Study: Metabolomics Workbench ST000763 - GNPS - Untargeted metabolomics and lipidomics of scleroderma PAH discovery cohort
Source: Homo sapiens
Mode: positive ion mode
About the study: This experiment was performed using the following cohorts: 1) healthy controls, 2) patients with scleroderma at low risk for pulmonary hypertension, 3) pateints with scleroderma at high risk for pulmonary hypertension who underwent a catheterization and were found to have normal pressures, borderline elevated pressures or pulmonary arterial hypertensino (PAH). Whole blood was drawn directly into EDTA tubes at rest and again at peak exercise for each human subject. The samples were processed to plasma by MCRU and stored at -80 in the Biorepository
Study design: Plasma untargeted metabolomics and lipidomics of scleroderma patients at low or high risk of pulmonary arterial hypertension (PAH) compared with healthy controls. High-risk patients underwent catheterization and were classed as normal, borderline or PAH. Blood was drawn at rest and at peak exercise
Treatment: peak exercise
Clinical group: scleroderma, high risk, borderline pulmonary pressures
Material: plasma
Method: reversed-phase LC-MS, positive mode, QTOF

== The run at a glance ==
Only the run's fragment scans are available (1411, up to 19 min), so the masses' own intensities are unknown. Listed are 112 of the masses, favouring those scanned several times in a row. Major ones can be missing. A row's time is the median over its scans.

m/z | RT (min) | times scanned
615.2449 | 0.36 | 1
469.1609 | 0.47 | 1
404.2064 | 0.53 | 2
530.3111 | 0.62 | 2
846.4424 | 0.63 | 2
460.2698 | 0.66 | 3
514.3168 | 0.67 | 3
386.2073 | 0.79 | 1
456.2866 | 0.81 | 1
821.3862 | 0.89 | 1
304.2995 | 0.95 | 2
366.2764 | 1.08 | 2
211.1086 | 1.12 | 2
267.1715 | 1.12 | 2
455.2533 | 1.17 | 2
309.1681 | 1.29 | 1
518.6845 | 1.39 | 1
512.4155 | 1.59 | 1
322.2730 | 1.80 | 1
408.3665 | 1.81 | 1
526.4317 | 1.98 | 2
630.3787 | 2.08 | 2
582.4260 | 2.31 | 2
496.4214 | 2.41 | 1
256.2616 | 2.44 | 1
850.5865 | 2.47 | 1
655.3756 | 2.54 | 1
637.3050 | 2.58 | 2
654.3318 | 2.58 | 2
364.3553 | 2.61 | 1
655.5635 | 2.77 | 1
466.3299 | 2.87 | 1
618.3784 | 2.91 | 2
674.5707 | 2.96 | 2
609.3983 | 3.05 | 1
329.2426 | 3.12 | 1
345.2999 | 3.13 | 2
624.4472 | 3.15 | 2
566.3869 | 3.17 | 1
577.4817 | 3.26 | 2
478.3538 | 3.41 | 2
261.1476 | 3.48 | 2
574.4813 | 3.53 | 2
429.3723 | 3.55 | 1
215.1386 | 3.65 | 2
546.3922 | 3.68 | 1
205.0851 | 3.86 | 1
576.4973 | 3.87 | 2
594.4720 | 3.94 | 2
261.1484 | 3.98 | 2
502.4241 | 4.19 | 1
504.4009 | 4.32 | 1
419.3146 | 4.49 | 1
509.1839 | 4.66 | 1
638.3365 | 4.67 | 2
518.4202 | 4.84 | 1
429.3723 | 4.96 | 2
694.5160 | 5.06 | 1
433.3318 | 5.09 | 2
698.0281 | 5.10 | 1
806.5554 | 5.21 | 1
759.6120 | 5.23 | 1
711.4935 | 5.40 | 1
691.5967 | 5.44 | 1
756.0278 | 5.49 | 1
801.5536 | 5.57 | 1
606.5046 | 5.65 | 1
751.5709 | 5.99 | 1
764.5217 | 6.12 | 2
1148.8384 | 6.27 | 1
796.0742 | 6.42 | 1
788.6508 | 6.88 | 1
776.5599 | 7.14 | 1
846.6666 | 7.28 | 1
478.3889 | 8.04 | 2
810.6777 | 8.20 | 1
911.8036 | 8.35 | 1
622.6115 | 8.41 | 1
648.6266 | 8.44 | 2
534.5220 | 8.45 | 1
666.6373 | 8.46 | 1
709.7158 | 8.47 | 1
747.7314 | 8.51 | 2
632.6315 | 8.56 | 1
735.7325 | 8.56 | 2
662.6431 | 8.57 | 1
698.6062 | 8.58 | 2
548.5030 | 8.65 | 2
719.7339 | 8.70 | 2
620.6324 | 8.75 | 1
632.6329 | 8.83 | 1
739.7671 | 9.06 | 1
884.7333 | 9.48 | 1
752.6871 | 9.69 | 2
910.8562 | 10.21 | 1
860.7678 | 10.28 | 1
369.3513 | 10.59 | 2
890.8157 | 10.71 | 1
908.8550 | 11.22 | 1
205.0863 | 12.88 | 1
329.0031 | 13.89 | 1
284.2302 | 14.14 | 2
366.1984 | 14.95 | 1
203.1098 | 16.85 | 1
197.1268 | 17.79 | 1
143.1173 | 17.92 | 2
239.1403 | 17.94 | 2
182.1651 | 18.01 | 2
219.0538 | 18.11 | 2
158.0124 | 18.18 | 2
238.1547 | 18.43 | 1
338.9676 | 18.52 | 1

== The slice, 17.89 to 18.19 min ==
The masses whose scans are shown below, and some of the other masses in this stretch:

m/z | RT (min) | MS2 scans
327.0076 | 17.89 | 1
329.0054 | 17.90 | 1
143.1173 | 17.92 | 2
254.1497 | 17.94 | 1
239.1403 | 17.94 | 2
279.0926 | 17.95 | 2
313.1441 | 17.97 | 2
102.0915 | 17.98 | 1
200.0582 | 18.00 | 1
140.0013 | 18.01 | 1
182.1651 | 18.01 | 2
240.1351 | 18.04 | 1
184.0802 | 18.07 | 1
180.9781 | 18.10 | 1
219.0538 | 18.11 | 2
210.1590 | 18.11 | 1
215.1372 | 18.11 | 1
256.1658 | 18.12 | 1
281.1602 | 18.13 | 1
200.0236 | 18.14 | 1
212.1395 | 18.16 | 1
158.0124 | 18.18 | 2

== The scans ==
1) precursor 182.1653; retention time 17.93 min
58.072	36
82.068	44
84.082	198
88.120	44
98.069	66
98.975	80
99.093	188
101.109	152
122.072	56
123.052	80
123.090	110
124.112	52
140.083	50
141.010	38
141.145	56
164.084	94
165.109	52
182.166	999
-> Composition C10H20N3+; not identified further. A better scan would help confirm this.

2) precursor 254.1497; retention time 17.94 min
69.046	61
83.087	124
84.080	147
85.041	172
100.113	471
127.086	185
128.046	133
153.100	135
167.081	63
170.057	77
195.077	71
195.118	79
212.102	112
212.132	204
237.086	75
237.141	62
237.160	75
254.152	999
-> Losses from the precursor: C3H6 to 212.102, C3H9N to 195.077. Fragments with one fitting formula: 100.113 C6H14N+, 85.041 C3H5N2O+, 84.080 C5H10N+, 69.046 C3H5N2+. Formula: undetermined. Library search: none.

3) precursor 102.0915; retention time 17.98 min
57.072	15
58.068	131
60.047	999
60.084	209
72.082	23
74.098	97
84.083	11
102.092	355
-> Tentative composition C5H12NO+.

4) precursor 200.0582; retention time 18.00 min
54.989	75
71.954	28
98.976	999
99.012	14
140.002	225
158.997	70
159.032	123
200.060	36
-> Probably not a sample metabolite as such: calcium adduct ion, CaC7H14NO3+. Estimated probability 0.58.

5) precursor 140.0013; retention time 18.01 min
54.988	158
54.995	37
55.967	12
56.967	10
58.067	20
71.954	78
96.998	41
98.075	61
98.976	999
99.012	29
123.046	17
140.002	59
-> Reads as inorganic or metal-containing ion. Estimated probability 0.80.

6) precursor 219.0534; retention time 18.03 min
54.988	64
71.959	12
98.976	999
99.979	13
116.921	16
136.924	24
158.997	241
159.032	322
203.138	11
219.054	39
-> Reads as metal adduct ion. Estimated probability 0.60.

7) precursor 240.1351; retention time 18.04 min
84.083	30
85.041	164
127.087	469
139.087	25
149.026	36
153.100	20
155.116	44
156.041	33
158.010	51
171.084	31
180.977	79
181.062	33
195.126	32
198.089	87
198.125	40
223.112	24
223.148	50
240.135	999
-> Losses from the precursor: C3H6 to 198.089. Fragments with one fitting formula: 139.087 C7H11N2O+. Formula: undetermined. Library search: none.

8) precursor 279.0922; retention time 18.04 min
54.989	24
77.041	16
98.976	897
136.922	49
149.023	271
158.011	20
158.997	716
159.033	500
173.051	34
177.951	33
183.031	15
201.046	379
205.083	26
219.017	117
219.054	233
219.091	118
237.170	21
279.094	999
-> Reads as metal adduct ion. Estimated probability 0.56.

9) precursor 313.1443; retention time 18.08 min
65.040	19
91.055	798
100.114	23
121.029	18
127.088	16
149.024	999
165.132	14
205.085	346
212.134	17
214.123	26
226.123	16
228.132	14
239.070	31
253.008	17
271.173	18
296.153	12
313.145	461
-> [M+H]+ of C19H20O4; probably Benzyl butyl phthalate, CCCCOC(=O)c1ccccc1C(=O)OCc1ccccc1 or a near isomer. Estimated probability 0.81. Class: Benzene and substituted derivatives.
Ranked candidates for C19H20O4 [M+H]+:
Benzyl butyl phthalate, CCCCOC(=O)c1ccccc1C(=O)OCc1ccccc1 45%
something else 55%
Annotated peaks:
91.055 C7H7+
149.024 C8H5O3+
205.085 C12H13O3+
313.145 C19H21O4+ precursor

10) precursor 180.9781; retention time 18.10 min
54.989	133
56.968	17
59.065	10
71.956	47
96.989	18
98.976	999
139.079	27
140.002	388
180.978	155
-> Reads as inorganic or metal-containing ion. Estimated probability 0.80.

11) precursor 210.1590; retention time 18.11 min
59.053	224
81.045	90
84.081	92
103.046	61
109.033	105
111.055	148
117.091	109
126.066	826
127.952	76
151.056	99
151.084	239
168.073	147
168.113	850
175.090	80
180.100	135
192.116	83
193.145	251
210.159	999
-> Tentative composition C11H20N3O+. A better scan would help confirm this. Estimated probability 0.73.
Annotated peaks:
81.045 C4H5N2+
84.081 C5H10N+
111.055 C5H7N2O+ loss of C6H13N
126.066 C5H8N3O+ loss of C6H12
168.113 C8H14N3O+ loss of C3H6
210.159 C11H20N3O+ precursor

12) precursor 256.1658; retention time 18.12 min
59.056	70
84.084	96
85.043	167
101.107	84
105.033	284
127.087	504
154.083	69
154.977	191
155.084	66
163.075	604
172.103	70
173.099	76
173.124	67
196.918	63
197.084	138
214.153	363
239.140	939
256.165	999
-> Losses from the precursor: NH3 to 239.140. Formula candidates: C12H22N3O3+, score 0.92. Top candidate: [M+H]+ of C12H21N3O3. Assuming C12H22N3O3+: fragments: 239.140 C12H19N2O3+, 163.075 C10H11O2+, 127.087 C6H11N2O+, 105.033 C7H5O+, 101.107 C5H13N2+. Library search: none.

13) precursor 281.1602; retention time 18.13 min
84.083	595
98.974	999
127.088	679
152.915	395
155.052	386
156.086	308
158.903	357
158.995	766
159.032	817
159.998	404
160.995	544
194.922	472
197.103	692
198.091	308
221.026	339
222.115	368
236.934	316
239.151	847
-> Losses from the precursor: C2H2O to 239.151. Formula: undetermined. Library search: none.

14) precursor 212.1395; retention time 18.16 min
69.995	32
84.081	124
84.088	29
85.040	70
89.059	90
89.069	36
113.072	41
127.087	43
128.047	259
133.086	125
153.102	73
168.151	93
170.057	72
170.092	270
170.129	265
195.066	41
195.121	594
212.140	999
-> Losses from the precursor: C2H2O to 170.129, C3H6 to 170.092. Fragments with one fitting formula: 113.072 C5H9N2O+, 89.059 C4H9O2+, 85.040 C3H5N2O+, 84.081 C5H10N+. Formula: undetermined. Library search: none.

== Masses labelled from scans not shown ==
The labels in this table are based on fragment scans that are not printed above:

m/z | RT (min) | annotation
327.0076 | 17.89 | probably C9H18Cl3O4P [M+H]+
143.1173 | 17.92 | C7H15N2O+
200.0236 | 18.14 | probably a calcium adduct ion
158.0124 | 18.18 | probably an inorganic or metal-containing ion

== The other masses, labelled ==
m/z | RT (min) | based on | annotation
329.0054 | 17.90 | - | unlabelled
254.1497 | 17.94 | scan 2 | unlabelled
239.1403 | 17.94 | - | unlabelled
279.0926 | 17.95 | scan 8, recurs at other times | probably a metal adduct ion (perhaps background, or a peak's tail)
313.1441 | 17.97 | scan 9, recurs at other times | likely Benzyl butyl phthalate or an isomer, C19H20O4 [M+H]+, usually a lab contaminant (perhaps background, or a peak's tail)
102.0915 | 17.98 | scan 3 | tentatively C5H12NO+
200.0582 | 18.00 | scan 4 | probably a calcium adduct ion
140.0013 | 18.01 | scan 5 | probably an inorganic or metal-containing ion
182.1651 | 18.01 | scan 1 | probably C10H20N3+
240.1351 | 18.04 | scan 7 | unlabelled
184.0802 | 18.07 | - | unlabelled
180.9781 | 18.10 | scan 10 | probably an inorganic or metal-containing ion
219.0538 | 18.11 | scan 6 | probably a metal adduct ion
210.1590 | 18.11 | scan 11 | tentatively C11H20N3O+
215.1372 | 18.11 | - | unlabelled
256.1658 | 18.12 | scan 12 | unlabelled
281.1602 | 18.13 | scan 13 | unlabelled
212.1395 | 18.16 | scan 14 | unlabelled